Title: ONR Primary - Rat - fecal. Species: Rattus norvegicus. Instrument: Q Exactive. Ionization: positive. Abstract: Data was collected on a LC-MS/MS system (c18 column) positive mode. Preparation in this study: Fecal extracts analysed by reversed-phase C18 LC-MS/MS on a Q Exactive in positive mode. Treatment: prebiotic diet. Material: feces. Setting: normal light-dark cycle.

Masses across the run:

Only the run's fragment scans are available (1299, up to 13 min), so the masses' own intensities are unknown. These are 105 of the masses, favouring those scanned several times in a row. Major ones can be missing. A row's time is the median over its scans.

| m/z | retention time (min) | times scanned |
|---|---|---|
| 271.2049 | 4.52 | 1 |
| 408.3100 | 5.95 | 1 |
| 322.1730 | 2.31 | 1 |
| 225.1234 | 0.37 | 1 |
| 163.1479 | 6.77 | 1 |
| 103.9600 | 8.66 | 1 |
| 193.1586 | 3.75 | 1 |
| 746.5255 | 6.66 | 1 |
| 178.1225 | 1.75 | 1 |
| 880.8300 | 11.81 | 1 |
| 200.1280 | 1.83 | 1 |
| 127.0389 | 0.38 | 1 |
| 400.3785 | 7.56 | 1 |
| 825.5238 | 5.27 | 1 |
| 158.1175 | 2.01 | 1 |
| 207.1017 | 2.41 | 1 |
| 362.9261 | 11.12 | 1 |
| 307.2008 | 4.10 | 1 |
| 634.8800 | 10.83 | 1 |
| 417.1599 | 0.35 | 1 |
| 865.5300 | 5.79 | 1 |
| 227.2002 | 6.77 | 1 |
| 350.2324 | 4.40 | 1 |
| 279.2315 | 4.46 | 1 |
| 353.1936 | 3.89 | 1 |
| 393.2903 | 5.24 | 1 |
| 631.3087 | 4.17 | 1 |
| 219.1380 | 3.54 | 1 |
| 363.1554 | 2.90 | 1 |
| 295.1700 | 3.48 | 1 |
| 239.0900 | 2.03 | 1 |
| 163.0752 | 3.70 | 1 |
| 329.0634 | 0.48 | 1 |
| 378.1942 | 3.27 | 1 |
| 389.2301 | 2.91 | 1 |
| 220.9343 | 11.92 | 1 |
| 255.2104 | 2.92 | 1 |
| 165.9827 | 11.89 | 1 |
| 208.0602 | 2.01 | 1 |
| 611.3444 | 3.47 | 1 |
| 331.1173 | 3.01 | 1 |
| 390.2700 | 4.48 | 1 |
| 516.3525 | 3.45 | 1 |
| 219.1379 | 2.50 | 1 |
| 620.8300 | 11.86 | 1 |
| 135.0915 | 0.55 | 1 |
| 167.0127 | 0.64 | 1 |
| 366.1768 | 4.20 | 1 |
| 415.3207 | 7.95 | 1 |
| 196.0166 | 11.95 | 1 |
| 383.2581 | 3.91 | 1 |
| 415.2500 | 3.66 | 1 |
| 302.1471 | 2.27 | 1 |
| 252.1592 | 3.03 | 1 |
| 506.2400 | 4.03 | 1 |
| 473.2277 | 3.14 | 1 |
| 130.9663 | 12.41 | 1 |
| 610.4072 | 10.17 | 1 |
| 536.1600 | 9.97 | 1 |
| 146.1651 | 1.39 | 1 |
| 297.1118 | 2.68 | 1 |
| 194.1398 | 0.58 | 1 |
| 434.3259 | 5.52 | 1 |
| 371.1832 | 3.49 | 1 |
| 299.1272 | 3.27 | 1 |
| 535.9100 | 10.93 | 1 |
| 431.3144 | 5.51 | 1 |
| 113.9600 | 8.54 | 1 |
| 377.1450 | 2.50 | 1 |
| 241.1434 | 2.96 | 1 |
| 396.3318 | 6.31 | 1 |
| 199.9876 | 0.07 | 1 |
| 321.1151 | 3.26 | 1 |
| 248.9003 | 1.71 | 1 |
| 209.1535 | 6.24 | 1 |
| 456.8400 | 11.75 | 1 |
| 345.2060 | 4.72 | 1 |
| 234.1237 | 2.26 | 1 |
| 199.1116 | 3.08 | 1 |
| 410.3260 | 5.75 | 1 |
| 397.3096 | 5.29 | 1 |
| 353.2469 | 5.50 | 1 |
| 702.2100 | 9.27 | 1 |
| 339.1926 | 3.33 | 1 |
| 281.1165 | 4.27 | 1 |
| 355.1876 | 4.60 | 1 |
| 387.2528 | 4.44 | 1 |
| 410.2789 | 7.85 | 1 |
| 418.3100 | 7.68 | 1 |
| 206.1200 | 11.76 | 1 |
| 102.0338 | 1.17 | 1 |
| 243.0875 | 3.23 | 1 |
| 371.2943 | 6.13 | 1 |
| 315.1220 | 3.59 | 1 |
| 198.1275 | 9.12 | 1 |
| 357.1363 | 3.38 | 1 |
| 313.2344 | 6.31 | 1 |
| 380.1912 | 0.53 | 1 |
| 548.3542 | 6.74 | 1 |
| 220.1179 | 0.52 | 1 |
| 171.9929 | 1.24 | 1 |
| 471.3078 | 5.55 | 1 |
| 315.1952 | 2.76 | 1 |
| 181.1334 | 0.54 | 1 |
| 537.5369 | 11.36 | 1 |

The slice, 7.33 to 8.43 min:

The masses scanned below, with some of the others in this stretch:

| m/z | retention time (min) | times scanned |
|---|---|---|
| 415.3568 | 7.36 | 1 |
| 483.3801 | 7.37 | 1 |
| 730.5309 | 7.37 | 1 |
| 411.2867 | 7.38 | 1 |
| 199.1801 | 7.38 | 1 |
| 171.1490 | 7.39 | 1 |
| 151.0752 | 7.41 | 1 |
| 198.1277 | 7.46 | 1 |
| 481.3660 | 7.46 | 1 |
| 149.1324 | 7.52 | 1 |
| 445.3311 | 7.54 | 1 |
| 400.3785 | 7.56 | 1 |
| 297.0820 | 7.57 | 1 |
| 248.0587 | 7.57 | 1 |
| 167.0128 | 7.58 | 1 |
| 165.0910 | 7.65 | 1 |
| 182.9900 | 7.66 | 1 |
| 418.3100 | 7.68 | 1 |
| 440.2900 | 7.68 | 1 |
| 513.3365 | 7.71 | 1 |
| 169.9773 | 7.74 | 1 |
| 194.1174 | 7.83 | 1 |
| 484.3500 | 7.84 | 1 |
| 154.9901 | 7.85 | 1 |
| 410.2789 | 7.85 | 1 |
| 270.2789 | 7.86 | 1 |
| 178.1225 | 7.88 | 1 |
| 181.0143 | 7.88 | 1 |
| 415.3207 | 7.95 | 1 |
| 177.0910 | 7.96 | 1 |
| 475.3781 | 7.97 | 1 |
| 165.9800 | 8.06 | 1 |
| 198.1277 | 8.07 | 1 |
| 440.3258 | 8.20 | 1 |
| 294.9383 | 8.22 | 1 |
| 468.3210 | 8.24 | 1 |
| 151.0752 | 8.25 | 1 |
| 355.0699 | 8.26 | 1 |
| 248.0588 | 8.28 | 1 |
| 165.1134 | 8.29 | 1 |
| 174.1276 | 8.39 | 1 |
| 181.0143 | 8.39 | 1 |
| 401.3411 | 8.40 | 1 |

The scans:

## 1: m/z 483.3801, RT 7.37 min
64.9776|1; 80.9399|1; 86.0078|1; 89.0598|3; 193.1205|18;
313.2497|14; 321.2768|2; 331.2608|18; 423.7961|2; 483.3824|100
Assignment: Tentative composition C30H52NaO3+. A better scan would help confirm this.
Assigned peaks: 193.1205 C10H18NaO2+; 313.2497 C20H34NaO+ (C10H18O2 lost); 321.2768 C19H38NaO2+ (C11H14O lost); 331.2608 C20H36NaO2+ (C10H16O lost); 483.3824 precursor

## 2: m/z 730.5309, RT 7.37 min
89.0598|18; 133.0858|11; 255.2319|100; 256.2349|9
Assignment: [M+NH4]+ of C36H72O13; probably CCCCCCCCCCCCCC(=O)OCCOCCOCCOCCOCCOCCOCCOCCOCCOCCOCCO or a near isomer.
Assigned peaks: 89.0598 C4H9O2+; 133.0858 C6H13O3+; 255.2319 C16H31O2+

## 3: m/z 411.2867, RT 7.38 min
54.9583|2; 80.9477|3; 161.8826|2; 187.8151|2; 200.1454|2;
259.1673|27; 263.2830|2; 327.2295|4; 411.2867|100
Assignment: Likely formula C25H40O3 ([M+Na]+, ion C25H40NaO3+). A better scan would help confirm this.
Ranked candidates for C25H40O3 [M+Na]+: CCC1CC(CC)C2C3CC(CC3C(=O)OCOCC3(C)CC4CCC3C4)C12 (0.09); CCC1CC(CC)C2C3CC(CC3C(=O)OCOC3(CC)CC4CCC3C4)C12 (0.08); none of these (0.83)
Assigned peaks: 259.1673 C15H24NaO2+ (C10H16O lost); 327.2295 C20H32NaO2+ (C5H8O lost); 411.2867 precursor

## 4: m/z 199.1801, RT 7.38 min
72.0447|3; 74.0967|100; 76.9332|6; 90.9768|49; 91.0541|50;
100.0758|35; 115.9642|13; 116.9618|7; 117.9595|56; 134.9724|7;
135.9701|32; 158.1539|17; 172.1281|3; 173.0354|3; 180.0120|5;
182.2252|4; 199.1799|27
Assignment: Tentative composition C11H23N2O+.
Ranked candidates for C11H22N2O [M+H]+: 3-cyclohexyl-1,1-diethylurea, CCN(CC)C(=O)NC1CCCCC1 (0.49); none of these (0.51)
Assigned peaks: 74.0967 C4H12N+ (C7H11NO lost); 91.0541 C7H7+; 100.0758 C5H10NO+ (C6H13N lost); 158.1539 C9H20NO+ (C2H3N lost); 199.1799 precursor

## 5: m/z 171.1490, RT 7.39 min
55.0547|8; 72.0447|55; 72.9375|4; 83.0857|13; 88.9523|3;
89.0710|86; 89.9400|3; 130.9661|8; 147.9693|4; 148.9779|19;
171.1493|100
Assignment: Tentatively 3-Cyclohexyl-1,1-dimethylurea, CN(C)C(=O)NC1CCCCC1 (C9H18N2O, [M+H]+).
Ranked candidates for C9H18N2O [M+H]+: 3-Cyclohexyl-1,1-dimethylurea, CN(C)C(=O)NC1CCCCC1 (0.59); none of these (0.41)
Assigned peaks: 55.0547 C4H7+ (C5H12N2O lost); 72.0447 C3H6NO+ (C6H13N lost); 83.0857 C6H11+ (C3H8N2O lost); 89.0710 C3H9N2O+ (C6H10 lost); 171.1493 precursor

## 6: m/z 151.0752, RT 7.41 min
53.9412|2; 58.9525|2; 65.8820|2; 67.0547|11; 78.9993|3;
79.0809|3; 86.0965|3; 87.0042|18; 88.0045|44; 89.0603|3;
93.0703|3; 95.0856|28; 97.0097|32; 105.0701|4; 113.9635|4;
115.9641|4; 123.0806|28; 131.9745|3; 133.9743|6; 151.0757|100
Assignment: The ion is C9H11O2+. A better scan would help confirm this.

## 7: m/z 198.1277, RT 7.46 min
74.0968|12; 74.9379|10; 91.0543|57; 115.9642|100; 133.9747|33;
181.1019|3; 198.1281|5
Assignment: The ion is C14H16N+. Some main peaks are unassigned, so the spectrum may be mixed.

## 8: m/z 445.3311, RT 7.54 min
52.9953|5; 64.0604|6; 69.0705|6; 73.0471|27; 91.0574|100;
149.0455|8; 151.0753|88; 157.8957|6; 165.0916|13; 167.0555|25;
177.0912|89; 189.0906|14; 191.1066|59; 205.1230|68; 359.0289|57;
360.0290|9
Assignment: The ion is C28H45O4+. A better scan would help confirm this.
Assigned peaks: 69.0705 C5H9+; 151.0753 C9H11O2+; 165.0916 C10H13O2+; 177.0912 C11H13O2+; 189.0906 C12H13O2+; 191.1066 C12H15O2+; 205.1230 C13H17O2+

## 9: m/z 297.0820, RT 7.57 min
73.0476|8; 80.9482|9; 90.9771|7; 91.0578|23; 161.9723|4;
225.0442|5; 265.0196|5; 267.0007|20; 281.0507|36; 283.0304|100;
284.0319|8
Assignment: Likely iron adduct ion: FeC10H25O4S+.

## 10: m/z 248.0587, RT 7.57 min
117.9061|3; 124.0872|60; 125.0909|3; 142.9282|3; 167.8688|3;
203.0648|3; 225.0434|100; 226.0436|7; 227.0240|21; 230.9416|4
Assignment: Likely siloxane background ion.

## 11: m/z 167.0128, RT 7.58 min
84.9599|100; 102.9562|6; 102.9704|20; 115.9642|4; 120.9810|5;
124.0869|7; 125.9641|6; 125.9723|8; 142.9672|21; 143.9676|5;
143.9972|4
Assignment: Likely inorganic or metal-containing ion.

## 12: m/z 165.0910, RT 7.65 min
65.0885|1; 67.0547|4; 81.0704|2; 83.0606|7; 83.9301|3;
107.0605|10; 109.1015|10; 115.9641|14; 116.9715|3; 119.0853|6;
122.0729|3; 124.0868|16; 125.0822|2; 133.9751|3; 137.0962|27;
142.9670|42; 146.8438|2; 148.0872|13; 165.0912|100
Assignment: The ion is C10H13O2+.

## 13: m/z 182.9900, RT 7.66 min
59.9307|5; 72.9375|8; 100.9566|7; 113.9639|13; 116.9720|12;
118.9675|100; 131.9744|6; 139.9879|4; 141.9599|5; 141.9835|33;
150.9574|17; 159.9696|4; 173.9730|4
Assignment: Likely inorganic or metal-containing ion.

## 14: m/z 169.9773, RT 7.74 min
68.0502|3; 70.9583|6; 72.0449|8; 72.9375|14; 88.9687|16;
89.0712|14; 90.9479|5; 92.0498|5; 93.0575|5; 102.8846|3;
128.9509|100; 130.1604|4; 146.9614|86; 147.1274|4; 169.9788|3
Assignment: Likely inorganic or metal-containing ion.

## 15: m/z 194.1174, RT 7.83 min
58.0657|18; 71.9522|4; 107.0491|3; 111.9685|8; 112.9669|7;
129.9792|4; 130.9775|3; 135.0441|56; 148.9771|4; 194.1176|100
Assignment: Likely formula C11H16NO2 ([M]+, ion C11H16NO2+).
Ranked candidates for C11H16NO2 [M]+: (4-carboxyphenyl)methyl-trimethylazanium, C[N+](C)(C)Cc1ccc(C(=O)O)cc1 (0.53); none of these (0.47)
Assigned peaks: 58.0657 C3H8N+ (C8H8O2 lost); 107.0491 C7H7O+ (C4H9NO lost); 135.0441 C8H7O2+ (C3H9N lost); 194.1176 precursor

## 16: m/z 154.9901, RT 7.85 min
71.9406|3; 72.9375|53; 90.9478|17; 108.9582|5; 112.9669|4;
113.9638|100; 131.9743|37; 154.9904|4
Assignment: Likely inorganic or metal-containing ion.

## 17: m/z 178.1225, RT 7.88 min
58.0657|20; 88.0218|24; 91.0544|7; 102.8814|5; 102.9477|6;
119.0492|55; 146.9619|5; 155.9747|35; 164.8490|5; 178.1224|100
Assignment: The ion is C11H16NO+.
Ranked candidates for C11H16NO [M]+: trimethyl(phenacyl)azanium, C[N+](C)(C)CC(=O)c1ccccc1 (0.23); (3-formylphenyl)methyl-trimethylazanium, C[N+](C)(C)Cc1cccc(C=O)c1 (0.18); (2-formylphenyl)methyl-trimethylazanium, C[N+](C)(C)Cc1ccccc1C=O (0.17); (4-formylphenyl)methyl-trimethylazanium, C[N+](C)(C)Cc1ccc(C=O)cc1 (0.04); none of these (0.38)
Assigned peaks: 58.0657 C3H8N+ (C8H8O lost); 91.0544 C7H7+ (C4H9NO lost); 119.0492 C8H7O+ (C3H9N lost); 178.1224 precursor

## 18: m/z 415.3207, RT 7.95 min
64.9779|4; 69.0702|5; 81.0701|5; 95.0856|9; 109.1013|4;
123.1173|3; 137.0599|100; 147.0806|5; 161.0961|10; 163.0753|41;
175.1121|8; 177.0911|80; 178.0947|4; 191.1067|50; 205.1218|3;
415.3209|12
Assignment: The ion is C27H43O3+.
Assigned peaks: 69.0702 C5H9+; 81.0701 C6H9+; 95.0856 C7H11+; 137.0599 C8H9O2+; 147.0806 C10H11O+; 161.0961 C11H13O+; 163.0753 C10H11O2+; 175.1121 C12H15O+; 177.0911 C11H13O2+; 191.1067 C12H15O2+; 415.3209 precursor

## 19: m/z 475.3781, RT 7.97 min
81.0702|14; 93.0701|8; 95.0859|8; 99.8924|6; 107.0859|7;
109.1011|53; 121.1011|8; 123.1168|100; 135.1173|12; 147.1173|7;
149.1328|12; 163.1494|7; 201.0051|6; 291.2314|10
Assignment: The ion is C30H51O4+.
Assigned peaks: 81.0702 C6H9+; 93.0701 C7H9+; 95.0859 C7H11+; 107.0859 C8H11+; 109.1011 C8H13+; 121.1011 C9H13+; 123.1168 C9H15+; 135.1173 C10H15+; 147.1173 C11H15+; 149.1328 C11H17+; 291.2314 C19H31O2+ (C11H20O2 lost)

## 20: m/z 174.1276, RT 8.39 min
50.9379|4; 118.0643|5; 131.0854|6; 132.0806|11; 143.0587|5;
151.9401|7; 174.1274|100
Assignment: Likely formula C12H15N ([M+H]+, ion C12H16N+).
Ranked candidates for C12H15N [M+H]+: 1-Butyl-1H-indole, CCCCn1ccc2ccccc21 (0.12); none of these (0.88)
Assigned peaks: 118.0643 C8H8N+ (C4H8 lost); 131.0854 C10H11+ (C2H5N lost); 132.0806 C9H10N+ (C3H6 lost); 174.1274 precursor

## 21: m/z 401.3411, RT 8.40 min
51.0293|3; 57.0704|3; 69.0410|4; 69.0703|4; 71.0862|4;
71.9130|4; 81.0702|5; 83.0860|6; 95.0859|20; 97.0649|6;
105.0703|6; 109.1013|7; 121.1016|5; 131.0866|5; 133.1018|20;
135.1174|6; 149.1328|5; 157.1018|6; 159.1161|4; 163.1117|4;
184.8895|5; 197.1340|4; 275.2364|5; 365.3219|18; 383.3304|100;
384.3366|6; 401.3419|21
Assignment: The ion is C27H45O2+.
Assigned peaks: 69.0703 C5H9+; 81.0702 C6H9+; 83.0860 C6H11+; 95.0859 C7H11+; 97.0649 C6H9O+; 105.0703 C8H9+; 109.1013 C8H13+; 121.1016 C9H13+; 133.1018 C10H13+; 135.1174 C10H15+; 149.1328 C11H17+; 157.1018 C12H13+; 275.2364 C19H31O+ (C8H14O lost); 383.3304 C27H43O+ (H2O lost); 401.3419 precursor

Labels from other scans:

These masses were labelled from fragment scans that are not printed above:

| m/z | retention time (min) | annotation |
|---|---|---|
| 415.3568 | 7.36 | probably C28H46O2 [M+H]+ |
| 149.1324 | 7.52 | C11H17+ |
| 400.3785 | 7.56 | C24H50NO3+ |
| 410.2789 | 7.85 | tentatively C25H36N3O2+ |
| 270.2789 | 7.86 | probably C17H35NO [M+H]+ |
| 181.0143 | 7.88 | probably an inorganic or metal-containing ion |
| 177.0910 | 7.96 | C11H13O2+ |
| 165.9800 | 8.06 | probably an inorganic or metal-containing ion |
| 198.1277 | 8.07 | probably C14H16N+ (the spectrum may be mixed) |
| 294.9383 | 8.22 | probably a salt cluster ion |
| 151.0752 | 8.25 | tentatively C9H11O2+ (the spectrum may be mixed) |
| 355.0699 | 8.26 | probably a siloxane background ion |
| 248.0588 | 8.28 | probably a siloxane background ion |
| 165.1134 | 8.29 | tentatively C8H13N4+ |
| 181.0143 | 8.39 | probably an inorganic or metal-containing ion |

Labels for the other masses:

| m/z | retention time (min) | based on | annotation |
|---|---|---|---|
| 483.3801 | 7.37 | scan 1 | tentatively C30H52NaO3+ |
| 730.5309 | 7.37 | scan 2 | likely CCCCCCCCCCCCCC(=O)OCCOCCOCCOCCOCCOCCOCCOCCOCCOCCOCCO or an isomer, C36H72O13 [M+NH4]+, usually a lab contaminant |
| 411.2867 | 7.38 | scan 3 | probably C25H40O3 [M+Na]+ |
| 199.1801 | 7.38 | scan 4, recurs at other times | tentatively C11H23N2O+ (perhaps background, or a peak's tail) |
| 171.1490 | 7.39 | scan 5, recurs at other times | tentatively 3-Cyclohexyl-1,1-dimethylurea, C9H18N2O [M+H]+ (perhaps background, or a peak's tail) |
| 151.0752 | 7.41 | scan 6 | probably C9H11O2+ |
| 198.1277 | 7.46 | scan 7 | probably C14H16N+ (the spectrum may be mixed) |
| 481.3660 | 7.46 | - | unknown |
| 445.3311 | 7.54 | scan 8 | probably C28H45O4+ |
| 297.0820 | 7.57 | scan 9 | probably an iron adduct ion |
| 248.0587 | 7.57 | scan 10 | probably a siloxane background ion |
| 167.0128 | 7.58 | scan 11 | probably an inorganic or metal-containing ion |
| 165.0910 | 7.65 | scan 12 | probably C10H13O2+ |
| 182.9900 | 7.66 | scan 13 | probably an inorganic or metal-containing ion |
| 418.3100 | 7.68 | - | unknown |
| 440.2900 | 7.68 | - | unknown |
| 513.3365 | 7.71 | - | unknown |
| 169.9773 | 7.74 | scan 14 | probably an inorganic or metal-containing ion |
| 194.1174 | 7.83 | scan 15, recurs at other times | probably C11H16NO2 [M]+ (perhaps background, or a peak's tail) |
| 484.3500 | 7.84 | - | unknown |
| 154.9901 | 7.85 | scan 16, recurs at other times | probably an inorganic or metal-containing ion (perhaps background, or a peak's tail) |
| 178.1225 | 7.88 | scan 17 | C11H16NO+ |
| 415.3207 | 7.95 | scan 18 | C27H43O3+ |
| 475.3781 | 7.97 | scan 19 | C30H51O4+ |
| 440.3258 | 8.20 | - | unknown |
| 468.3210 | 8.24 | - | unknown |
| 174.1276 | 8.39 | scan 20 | probably C12H15N [M+H]+ |
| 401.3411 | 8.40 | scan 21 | C27H45O2+ |